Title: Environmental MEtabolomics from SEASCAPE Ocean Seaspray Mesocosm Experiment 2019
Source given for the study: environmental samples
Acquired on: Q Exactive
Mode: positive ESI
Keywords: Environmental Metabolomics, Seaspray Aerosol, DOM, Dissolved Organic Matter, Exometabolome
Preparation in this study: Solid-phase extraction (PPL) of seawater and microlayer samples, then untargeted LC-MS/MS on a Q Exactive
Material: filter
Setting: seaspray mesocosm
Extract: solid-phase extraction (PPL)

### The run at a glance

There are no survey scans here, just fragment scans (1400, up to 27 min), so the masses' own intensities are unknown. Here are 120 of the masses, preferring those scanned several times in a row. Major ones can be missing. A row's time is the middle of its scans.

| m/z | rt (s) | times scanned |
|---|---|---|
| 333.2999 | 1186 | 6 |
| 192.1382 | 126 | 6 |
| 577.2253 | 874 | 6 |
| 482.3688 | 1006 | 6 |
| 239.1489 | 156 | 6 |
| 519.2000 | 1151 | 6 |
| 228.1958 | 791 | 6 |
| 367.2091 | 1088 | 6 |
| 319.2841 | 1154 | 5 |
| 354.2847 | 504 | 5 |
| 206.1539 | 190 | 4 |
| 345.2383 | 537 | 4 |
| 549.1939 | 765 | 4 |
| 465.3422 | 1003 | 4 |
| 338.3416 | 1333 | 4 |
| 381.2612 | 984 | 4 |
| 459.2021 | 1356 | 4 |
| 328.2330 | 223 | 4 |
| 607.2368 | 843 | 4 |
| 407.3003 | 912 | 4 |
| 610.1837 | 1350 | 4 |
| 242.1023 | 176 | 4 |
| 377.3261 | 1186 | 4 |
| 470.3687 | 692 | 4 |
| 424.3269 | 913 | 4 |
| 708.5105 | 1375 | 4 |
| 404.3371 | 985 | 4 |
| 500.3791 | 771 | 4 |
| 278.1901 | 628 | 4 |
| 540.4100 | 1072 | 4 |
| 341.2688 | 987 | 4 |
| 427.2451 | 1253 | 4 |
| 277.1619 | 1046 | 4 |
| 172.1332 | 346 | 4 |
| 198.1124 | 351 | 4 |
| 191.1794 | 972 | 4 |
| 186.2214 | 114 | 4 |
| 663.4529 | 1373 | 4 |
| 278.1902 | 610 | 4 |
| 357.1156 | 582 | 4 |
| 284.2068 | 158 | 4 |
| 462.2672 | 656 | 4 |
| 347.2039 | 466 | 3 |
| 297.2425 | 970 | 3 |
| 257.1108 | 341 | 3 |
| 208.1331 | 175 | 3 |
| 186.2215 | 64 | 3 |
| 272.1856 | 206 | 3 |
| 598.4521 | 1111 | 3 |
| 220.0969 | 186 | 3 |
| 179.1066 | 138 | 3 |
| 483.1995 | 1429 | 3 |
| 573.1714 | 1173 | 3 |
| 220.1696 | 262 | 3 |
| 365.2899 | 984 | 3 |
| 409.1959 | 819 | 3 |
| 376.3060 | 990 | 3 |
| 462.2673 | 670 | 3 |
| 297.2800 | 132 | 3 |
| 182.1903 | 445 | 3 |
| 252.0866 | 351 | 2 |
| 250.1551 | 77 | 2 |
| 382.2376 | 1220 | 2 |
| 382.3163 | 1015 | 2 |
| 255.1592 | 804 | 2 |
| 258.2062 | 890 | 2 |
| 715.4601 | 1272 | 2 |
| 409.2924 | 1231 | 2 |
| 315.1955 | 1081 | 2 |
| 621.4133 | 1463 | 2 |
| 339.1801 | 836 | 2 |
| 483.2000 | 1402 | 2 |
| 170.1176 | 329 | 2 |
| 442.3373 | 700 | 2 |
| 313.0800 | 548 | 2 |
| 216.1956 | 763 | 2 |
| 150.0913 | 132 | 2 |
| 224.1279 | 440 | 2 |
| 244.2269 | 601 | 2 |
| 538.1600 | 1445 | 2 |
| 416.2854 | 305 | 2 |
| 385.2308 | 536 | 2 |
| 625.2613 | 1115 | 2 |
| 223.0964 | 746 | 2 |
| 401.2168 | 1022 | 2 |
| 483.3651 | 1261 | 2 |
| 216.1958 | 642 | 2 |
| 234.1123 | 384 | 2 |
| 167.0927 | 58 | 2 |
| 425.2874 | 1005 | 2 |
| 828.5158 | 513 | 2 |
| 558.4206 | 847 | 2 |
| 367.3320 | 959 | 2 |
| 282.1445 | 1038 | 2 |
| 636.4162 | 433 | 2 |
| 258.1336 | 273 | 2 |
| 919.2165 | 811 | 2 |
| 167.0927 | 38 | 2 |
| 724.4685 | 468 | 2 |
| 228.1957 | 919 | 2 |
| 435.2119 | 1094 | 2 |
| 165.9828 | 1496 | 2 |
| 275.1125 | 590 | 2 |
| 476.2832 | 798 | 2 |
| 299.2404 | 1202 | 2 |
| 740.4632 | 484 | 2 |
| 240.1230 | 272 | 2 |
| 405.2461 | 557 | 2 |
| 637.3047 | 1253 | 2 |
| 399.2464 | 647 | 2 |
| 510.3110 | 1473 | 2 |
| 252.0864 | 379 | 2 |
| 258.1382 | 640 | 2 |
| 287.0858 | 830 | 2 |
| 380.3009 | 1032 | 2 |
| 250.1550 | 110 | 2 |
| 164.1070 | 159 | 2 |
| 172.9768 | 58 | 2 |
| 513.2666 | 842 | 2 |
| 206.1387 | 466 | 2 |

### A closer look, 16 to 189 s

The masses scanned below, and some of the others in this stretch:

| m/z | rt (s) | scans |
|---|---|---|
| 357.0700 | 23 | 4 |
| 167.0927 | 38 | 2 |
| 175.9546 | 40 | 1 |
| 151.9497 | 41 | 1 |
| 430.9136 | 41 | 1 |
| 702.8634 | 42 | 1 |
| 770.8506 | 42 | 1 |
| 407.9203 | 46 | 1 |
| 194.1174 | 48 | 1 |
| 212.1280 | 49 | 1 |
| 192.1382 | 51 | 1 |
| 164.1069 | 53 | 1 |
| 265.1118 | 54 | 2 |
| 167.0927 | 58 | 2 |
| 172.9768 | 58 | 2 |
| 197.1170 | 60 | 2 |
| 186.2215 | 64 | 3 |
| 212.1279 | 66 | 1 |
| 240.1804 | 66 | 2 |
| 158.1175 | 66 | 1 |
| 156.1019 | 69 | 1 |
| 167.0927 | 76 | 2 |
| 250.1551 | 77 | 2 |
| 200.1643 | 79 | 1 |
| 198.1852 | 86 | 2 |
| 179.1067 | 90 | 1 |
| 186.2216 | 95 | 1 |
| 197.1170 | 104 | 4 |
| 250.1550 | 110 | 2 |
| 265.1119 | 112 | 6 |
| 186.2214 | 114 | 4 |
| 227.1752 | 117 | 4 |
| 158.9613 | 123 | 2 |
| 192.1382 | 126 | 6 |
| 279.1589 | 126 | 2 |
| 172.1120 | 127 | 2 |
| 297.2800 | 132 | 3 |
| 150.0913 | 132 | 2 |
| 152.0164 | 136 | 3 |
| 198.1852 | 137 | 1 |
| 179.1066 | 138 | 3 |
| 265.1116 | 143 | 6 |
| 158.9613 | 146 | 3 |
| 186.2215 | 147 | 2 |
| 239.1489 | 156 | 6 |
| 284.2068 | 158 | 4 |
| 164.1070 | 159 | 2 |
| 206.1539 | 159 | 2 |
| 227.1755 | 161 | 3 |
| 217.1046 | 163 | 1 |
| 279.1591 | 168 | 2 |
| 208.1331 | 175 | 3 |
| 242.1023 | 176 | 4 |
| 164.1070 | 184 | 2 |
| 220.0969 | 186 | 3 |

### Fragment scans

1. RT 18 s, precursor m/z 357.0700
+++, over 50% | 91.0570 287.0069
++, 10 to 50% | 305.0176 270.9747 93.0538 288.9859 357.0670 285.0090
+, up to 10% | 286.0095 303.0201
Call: Ranked ion formulas (unconfirmed): C18H14FN2O3S+ 0.14. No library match.

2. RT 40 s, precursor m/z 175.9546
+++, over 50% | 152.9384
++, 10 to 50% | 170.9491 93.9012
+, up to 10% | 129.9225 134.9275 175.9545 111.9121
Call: Reads as inorganic or metal-containing ion. Confidence 0.80.

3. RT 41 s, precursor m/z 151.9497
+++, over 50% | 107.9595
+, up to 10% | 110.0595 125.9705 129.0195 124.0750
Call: Reads as inorganic or metal-containing ion. Confidence 0.80.

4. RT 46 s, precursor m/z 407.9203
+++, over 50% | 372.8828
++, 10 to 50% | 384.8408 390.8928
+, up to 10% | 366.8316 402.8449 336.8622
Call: Mass differences fit NH3 to 390.8928, H2O + NH3 to 372.8828. No formula scored well. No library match.

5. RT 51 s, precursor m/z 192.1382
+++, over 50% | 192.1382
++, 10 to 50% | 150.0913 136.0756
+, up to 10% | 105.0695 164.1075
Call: Ion C12H18NO+, likely [M+H]+ of C12H17NO; structure open. Confidence 0.85.
Peaks:
- 192.1382: C12H18NO+ precursor
- 164.1075: C10H14NO+
- 150.0913: C9H12NO+
- 136.0756: C8H10NO+
- 105.0695: C8H9+

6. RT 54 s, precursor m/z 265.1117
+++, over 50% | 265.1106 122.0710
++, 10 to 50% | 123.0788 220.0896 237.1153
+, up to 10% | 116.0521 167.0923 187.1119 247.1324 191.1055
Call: Composition C12H17N4OS+; not identified further. Confidence 0.93.
Peaks:
- 265.1106: C12H17N4OS+ precursor
- 220.0896: C11H14N3S+
- 167.0923: C7H11N4O+
- 123.0788: C6H9N3+•
- 122.0710: C6H8N3+
- 116.0521: C5H10NS+

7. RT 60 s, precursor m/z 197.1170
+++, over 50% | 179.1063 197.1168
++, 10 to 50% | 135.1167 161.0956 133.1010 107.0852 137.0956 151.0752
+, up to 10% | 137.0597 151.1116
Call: Level 3: C11H16O3 | [M+H]+ | Loliolide or isomer | CC1(C)CC(O)CC2(C)OC(=O)C=C12.
Peaks:
- 197.1168: C11H17O3+ precursor
- 179.1063: C11H15O2+
- 161.0956: C11H13O+
- 151.1116: C10H15O+
- 151.0752: C9H11O2+
- 137.0956: C9H13O+
- 137.0597: C8H9O2+
- 135.1167: C10H15+
- 133.1010: C10H13+
- 107.0852: C8H11+

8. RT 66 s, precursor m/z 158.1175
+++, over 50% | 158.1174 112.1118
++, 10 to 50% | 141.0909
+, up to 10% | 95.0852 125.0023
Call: Ion C8H16NO2+, likely [M+H]+ of C8H15NO2; structure open. Confidence 0.96. Likely class: Carboxylic acids and derivatives.
Peaks:
- 158.1174: C8H16NO2+ precursor
- 141.0909: C8H13O2+
- 112.1118: C7H14N+
- 95.0852: C7H11+

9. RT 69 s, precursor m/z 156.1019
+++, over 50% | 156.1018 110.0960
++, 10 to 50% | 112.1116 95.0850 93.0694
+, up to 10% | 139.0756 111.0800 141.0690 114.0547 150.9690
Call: Composition C8H14NO2+; not identified further. Confidence 0.99.
Candidates for C8H13NO2 [M+H]+, with the chance of each:
- CCC=C1CNC(C(=O)O)C1 (in silico) (0.05)
- 2-amino-4-ethenylhex-4-enoic acid, C=CC(=CC)CC(N)C(=O)O (0.04)
- 2-amino-2-(cyclohexen-1-yl)acetic acid, NC(C(=O)O)C1=CCCCC1 (0.04)
- none of these (0.87)
Peaks:
- 156.1018: C8H14NO2+ precursor
- 139.0756: C8H11O2+
- 114.0547: C5H8NO2+
- 112.1116: C7H14N+
- 111.0800: C7H11O+
- 110.0960: C7H12N+
- 95.0850: C7H11+
- 93.0694: C7H9+

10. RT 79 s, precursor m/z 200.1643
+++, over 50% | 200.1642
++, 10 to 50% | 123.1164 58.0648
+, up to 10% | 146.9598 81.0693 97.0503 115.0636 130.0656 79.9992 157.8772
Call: Ion C11H22NO2+, likely [M+H]+ of C11H21NO2; structure open. Confidence 0.86.
Candidates for C11H21NO2 [M+H]+, with the chance of each:
- (2,2,6,6-tetramethylpiperidin-4-yl) acetate, CC(=O)OC1CC(C)(C)NC(C)(C)C1 (0.50)
- none of these (0.50)
Peaks:
- 200.1642: C11H22NO2+ precursor
- 123.1164: C9H15+
- 81.0693: C6H9+
- 58.0648: C3H8N+

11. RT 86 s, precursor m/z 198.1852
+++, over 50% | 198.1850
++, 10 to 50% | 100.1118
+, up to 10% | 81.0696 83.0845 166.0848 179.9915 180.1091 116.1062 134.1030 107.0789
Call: Ion C12H24NO+, likely [M+H]+ of C12H23NO; structure open. Confidence 0.90.
Peaks:
- 198.1850: C12H24NO+ precursor
- 116.1062: C6H14NO+
- 100.1118: C6H14N+
- 83.0845: C6H11+
- 81.0696: C6H9+

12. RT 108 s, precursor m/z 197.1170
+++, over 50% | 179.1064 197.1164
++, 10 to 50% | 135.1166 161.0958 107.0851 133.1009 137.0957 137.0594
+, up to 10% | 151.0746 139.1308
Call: [M+H]+, C11H16O3, CC1(C)CC(O)CC2(C)OC(=O)C=C12, Loliolide [level 2].
Peaks:
- 197.1164: C11H17O3+ precursor
- 179.1064: C11H15O2+
- 161.0958: C11H13O+
- 151.0746: C9H11O2+
- 137.0957: C9H13O+
- 137.0594: C8H9O2+
- 135.1166: C10H15+
- 133.1009: C10H13+
- 107.0851: C8H11+

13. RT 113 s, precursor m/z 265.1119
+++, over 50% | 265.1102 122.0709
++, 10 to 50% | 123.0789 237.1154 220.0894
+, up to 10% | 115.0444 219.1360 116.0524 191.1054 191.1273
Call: Composition C12H17N4OS+; not identified further. Confidence 0.93.
Peaks:
- 265.1102: C12H17N4OS+ precursor
- 220.0894: C11H14N3S+
- 219.1360: C12H17N3O+•
- 123.0789: C6H9N3+•
- 122.0709: C6H8N3+
- 116.0524: C5H10NS+

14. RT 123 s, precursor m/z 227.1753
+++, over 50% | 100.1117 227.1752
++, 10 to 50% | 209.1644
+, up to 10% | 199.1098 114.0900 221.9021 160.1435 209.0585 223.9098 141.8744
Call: Ion C12H23N2O2+, likely [M+H]+ of C12H22N2O2; structure open. This scan alone may not settle the call. Confidence 0.87.
Candidates for C12H22N2O2 [M+H]+, with the chance of each:
- 1,8-diazacyclotetradeca-7,14-diene-7,14-diol, OC1=NCCCCCC(O)=NCCCCC1 (0.38)
- 1,8-diazacyclotetradecane-2,7-dione, O=C1CCCCC(=O)NCCCCCCN1 (0.10)
- 6-(3,4,5,6-tetrahydro-2H-azepin-7-ylamino)hexanoic acid, O=C(O)CCCCCNC1=NCCCCC1 (0.05)
- none of these (0.47)
Peaks:
- 227.1752: C12H23N2O2+ precursor
- 209.1644: C12H21N2O+
- 100.1117: C6H14N+

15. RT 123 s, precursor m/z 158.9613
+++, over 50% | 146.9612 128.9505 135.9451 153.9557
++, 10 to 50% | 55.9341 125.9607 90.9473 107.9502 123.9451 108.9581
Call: Reads as inorganic or metal-containing ion. Confidence 0.80.

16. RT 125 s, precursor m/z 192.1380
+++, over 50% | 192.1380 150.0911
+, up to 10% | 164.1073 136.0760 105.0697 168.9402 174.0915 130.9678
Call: Tentative composition C12H18NO+. This ion alone may not settle the call. Confidence 0.80.
Peaks:
- 192.1380: C12H18NO+ precursor
- 164.1073: C10H14NO+
- 150.0911: C9H12NO+
- 136.0760: C8H10NO+
- 105.0697: C8H9+

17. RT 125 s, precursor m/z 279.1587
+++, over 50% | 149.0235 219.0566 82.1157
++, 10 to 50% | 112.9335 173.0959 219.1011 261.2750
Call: Ion C16H23O4+, likely [M+H]+ of C16H22O4; structure open.

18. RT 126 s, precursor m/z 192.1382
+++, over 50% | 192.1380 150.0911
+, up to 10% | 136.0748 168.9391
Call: Tentative composition C12H18NO+. This ion alone may not settle the call. Confidence 0.82.
Peaks:
- 192.1380: C12H18NO+ precursor
- 150.0911: C9H12NO+
- 136.0748: C8H10NO+

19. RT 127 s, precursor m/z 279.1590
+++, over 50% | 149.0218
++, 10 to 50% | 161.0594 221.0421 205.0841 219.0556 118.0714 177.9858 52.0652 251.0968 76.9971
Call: Tentative composition C16H23O4+.

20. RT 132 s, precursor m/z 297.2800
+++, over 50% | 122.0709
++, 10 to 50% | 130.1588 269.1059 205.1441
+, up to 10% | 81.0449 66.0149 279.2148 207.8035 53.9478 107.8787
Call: Small ions: 81.0449 C4H5N2+. No formula scored well. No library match.

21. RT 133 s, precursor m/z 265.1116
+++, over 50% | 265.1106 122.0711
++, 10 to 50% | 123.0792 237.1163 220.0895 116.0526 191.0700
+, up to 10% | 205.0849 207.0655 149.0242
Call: Tentative composition C12H17N4OS+. This scan alone may not settle the call. Confidence 0.79.
Peaks:
- 265.1106: C12H17N4OS+ precursor
- 237.1163: C11H17N4S+
- 220.0895: C11H14N3S+
- 123.0792: C6H9N3+•
- 122.0711: C6H8N3+
- 116.0526: C5H10NS+

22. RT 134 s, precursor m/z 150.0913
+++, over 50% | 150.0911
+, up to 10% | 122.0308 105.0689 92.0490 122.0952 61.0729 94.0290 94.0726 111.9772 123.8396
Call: Ion C9H12NO+, likely [M+H]+ of C9H11NO; structure open.

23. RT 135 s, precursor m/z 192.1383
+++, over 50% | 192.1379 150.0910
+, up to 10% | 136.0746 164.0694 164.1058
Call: Tentative composition C12H18NO+. This ion alone may not settle the call. Confidence 0.79.
Peaks:
- 192.1379: C12H18NO+ precursor
- 164.1058: C10H14NO+
- 150.0910: C9H12NO+
- 136.0746: C8H10NO+

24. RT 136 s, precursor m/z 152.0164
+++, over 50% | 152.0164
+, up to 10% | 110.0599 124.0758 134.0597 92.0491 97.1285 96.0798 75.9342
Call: Tentative composition C7H6NOS+.

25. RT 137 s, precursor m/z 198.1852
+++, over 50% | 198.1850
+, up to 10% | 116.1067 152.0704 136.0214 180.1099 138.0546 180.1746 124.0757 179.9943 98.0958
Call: Ion C12H24NO+, likely [M+H]+ of C12H23NO; structure open.

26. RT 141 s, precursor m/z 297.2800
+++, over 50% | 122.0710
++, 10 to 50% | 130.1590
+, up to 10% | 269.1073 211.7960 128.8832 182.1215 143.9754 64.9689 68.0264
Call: No formula scored well. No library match.

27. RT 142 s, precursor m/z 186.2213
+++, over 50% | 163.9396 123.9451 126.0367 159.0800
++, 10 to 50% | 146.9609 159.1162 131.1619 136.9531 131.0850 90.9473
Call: Tentative composition C12H28N+. This scan alone may not settle the call. Some main peaks are unassigned, so the spectrum may be mixed.

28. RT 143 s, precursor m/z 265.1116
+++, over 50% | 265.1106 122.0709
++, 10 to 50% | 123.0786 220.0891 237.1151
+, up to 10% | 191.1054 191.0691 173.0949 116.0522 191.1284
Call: Tentative composition C12H17N4OS+. Confidence 0.80.
Peaks:
- 265.1106: C12H17N4OS+ precursor
- 220.0891: C11H14N3S+
- 191.1284: C10H15N4+
- 191.1054: C10H13N3O+•
- 123.0786: C6H9N3+•
- 122.0709: C6H8N3+
- 116.0522: C5H10NS+

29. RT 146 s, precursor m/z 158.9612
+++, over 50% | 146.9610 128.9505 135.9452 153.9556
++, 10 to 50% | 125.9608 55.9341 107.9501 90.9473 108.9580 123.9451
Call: Reads as inorganic or metal-containing ion. Confidence 0.80.

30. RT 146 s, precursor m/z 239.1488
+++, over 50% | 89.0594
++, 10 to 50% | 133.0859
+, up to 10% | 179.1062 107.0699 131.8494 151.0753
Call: Likely pentaethylene glycol, OCCOCCOCCOCCOCCO (C10H22O6, [M+H]+). Confidence 0.86.
Candidates for C10H22O6 [M+H]+, with the chance of each:
- pentaethylene glycol, OCCOCCOCCOCCOCCO (0.86)
- none of these (0.14)
Peaks:
- 151.0753: C9H11O2+
- 133.0859: C6H13O3+
- 107.0699: C4H11O3+
- 89.0594: C4H9O2+

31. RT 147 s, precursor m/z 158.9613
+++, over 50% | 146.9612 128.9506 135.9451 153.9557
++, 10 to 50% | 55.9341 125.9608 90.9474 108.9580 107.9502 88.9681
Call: Reads as inorganic or metal-containing ion. Confidence 0.80.

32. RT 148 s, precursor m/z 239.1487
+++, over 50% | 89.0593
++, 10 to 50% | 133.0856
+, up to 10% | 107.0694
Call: Likely pentaethylene glycol, OCCOCCOCCOCCOCCO (C10H22O6, [M+H]+). Confidence 0.89.
Candidates for C10H22O6 [M+H]+, with the chance of each:
- pentaethylene glycol, OCCOCCOCCOCCOCCO (0.89)
- none of these (0.11)
Peaks:
- 133.0856: C6H13O3+
- 107.0694: C4H11O3+
- 89.0593: C4H9O2+

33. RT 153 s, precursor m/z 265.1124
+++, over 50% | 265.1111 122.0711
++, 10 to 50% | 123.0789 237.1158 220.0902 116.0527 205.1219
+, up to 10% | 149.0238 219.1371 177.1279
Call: Tentative composition C12H17N4OS+. Confidence 0.80.
Peaks:
- 265.1111: C12H17N4OS+ precursor
- 237.1158: C11H17N4S+
- 220.0902: C11H14N3S+
- 219.1371: C12H17N3O+•
- 123.0789: C6H9N3+•
- 122.0711: C6H8N3+
- 116.0527: C5H10NS+

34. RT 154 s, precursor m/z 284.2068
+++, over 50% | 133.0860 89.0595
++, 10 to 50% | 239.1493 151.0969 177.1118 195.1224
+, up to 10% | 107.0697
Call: Tentatively 3,6,9,12,15-Pentaoxaheptadecan-1-ol, CCOCCOCCOCCOCCOCCO (C12H26O6, [M+NH4]+). Confidence 0.54.
Candidates for C12H26O6 [M+NH4]+, with the chance of each:
- 3,6,9,12,15-Pentaoxaheptadecan-1-ol, CCOCCOCCOCCOCCOCCO (0.54)
- none of these (0.46)
Peaks:
- 239.1493: C10H23O6+
- 195.1224: C8H19O5+
- 151.0969: C6H15O4+
- 133.0860: C6H13O3+
- 107.0697: C4H11O3+
- 89.0595: C4H9O2+

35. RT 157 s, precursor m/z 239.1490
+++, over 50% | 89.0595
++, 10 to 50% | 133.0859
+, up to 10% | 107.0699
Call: Composition C10H23O6+; not identified further. May be an in-source fragment. Confidence 1.00.
Peaks:
- 133.0859: C6H13O3+
- 107.0699: C4H11O3+
- 89.0595: C4H9O2+

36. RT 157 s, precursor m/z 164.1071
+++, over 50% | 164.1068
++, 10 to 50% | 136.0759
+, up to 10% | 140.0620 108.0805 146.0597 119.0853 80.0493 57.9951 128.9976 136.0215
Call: Ion C10H14NO+, likely [M+H]+ of C10H13NO; structure open. Confidence 0.83.
Peaks:
- 164.1068: C10H14NO+ precursor
- 136.0759: C8H10NO+
- 119.0853: C9H11+
- 108.0805: C7H10N+
- 80.0493: C5H6N+

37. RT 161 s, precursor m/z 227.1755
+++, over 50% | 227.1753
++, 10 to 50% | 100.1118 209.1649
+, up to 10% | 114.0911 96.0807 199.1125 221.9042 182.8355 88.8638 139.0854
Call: Ion C12H23N2O2+, likely [M+H]+ of C12H22N2O2; structure open. Confidence 0.90.
Candidates for C12H22N2O2 [M+H]+, with the chance of each:
- 1,8-diazacyclotetradeca-7,14-diene-7,14-diol, OC1=NCCCCCC(O)=NCCCCC1 (0.42)
- 1,8-diazacyclotetradecane-2,7-dione, O=C1CCCCC(=O)NCCCCCCN1 (0.11)
- 6-(3,4,5,6-tetrahydro-2H-azepin-7-ylamino)hexanoic acid, O=C(O)CCCCCNC1=NCCCCC1 (0.06)
- none of these (0.41)
Peaks:
- 227.1753: C12H23N2O2+ precursor
- 209.1649: C12H21N2O+
- 139.0854: C7H11N2O+
- 114.0911: C6H12NO+
- 100.1118: C6H14N+
- 96.0807: C6H10N+

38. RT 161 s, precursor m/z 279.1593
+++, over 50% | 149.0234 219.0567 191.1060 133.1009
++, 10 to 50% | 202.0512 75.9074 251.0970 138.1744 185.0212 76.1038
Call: Ion C16H23O4+, likely [M+H]+ of C16H22O4; structure open.

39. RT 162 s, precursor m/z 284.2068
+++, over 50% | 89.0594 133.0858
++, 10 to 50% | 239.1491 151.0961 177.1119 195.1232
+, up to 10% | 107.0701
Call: Tentatively 3,6,9,12,15-Pentaoxaheptadecan-1-ol, CCOCCOCCOCCOCCOCCO (C12H26O6, [M+NH4]+). Confidence 0.54. Likely class: Organooxygen compounds.
Candidates for C12H26O6 [M+NH4]+, with the chance of each:
- 3,6,9,12,15-Pentaoxaheptadecan-1-ol, CCOCCOCCOCCOCCOCCO (0.54)
- none of these (0.46)
Peaks:
- 239.1491: C10H23O6+
- 195.1232: C8H19O5+
- 151.0961: C6H15O4+
- 133.0858: C6H13O3+
- 107.0701: C4H11O3+
- 89.0594: C4H9O2+

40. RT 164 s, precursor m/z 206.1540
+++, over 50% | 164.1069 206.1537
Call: Ion C13H20NO+, likely [M+H]+ of C13H19NO; structure open. Confidence 0.91.
Candidates for C13H19NO [M+H]+, with the chance of each:
- 4-(dipropylamino)benzaldehyde, CCCN(CCC)c1ccc(C=O)cc1 (0.13)
- none of these (0.87)
Peaks:
- 206.1537: C13H20NO+ precursor
- 164.1069: C10H14NO+

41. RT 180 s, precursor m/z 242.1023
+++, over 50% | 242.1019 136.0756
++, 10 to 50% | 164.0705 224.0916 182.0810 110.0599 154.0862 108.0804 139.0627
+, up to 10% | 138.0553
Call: Ion C11H16NO5+, likely [M+H]+ of C11H15NO5; structure open. Confidence 0.86.
Peaks:
- 242.1019: C11H16NO5+ precursor
- 224.0916: C11H14NO4+
- 182.0810: C9H12NO3+
- 164.0705: C9H10NO2+
- 154.0862: C8H12NO2+
- 139.0627: C7H9NO2+•
- 138.0553: C7H8NO2+
- 136.0756: C8H10NO+
- 110.0599: C6H8NO+
- 108.0804: C7H10N+

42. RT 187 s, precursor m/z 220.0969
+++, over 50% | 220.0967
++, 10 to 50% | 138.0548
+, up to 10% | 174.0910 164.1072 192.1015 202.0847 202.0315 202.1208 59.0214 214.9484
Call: Composition C12H14NO3+; not identified further. Confidence 1.00.
Peaks:
- 220.0967: C12H14NO3+ precursor
- 192.1015: C11H14NO2+
- 174.0910: C11H12NO+
- 164.1072: C10H14NO+
- 138.0548: C7H8NO2+

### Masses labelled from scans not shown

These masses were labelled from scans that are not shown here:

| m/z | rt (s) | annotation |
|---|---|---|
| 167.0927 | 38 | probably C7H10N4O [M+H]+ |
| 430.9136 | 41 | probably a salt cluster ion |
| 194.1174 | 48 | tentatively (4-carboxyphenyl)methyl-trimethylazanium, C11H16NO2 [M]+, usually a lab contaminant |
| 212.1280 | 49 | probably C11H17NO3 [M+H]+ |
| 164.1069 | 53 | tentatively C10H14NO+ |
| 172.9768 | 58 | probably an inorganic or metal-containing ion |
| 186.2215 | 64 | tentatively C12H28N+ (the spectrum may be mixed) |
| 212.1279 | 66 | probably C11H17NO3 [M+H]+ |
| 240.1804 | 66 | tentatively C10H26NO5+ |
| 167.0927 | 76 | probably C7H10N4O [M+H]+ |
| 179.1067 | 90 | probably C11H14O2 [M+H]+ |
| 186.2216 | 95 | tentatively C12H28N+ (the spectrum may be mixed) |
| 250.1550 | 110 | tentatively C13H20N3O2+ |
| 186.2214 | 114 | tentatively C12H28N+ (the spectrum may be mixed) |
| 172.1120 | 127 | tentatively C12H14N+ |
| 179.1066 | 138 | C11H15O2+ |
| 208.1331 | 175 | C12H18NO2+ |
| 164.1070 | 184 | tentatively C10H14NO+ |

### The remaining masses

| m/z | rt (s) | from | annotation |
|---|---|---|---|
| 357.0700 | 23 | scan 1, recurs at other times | unassigned (perhaps background, or a peak's tail) |
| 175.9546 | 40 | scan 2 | probably an inorganic or metal-containing ion |
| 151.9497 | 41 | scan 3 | probably an inorganic or metal-containing ion |
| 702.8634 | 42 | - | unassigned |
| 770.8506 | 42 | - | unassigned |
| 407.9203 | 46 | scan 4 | unassigned |
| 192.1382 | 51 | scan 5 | probably C12H17NO [M+H]+ |
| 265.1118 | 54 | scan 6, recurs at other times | C12H17N4OS+ (perhaps background, or a peak's tail) |
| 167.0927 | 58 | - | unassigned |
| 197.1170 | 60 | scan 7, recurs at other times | tentatively Loliolide or an isomer, C11H16O3 [M+H]+ (perhaps background, or a peak's tail) |
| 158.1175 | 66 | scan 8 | probably C8H15NO2 [M+H]+ |
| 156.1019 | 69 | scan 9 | C8H14NO2+ |
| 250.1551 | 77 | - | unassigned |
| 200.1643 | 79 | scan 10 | probably C11H21NO2 [M+H]+ |
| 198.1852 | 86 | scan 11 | probably C12H23NO [M+H]+ |
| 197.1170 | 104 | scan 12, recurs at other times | putatively Loliolide, C11H16O3 [M+H]+ (perhaps background, or a peak's tail) |
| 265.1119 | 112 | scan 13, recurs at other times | C12H17N4OS+ (perhaps background, or a peak's tail) |
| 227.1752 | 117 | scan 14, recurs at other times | probably C12H22N2O2 [M+H]+ (perhaps background, or a peak's tail) |
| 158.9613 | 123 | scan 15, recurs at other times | probably an inorganic or metal-containing ion (perhaps background, or a peak's tail) |
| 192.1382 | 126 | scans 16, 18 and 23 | tentatively C12H18NO+ |
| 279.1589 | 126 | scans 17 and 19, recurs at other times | probably C16H22O4 [M+H]+ (perhaps background, or a peak's tail) |
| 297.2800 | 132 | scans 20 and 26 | unassigned |
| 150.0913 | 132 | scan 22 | probably C9H11NO [M+H]+ |
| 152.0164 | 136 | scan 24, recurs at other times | tentatively C7H6NOS+ (perhaps background, or a peak's tail) |
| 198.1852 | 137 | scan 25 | probably C12H23NO [M+H]+ |
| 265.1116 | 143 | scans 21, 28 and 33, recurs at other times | tentatively C12H17N4OS+ (perhaps background, or a peak's tail) |
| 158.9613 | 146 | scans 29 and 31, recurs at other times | probably an inorganic or metal-containing ion (perhaps background, or a peak's tail) |
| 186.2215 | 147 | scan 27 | tentatively C12H28N+ (the spectrum may be mixed) |
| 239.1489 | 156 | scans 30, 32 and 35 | likely pentaethylene glycol, C10H22O6 [M+H]+, usually a lab contaminant |
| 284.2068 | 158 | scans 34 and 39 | tentatively 3,6,9,12,15-Pentaoxaheptadecan-1-ol, C12H26O6 [M+NH4]+, usually a lab contaminant |
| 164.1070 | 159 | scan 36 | probably C10H13NO [M+H]+ |
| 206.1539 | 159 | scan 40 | probably C13H19NO [M+H]+ |
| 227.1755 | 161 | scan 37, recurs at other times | probably C12H22N2O2 [M+H]+ (perhaps background, or a peak's tail) |
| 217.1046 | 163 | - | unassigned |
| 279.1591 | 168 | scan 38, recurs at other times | probably C16H22O4 [M+H]+ (perhaps background, or a peak's tail) |
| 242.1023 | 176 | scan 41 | probably C11H15NO5 [M+H]+ |
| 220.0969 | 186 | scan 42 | C12H14NO3+ |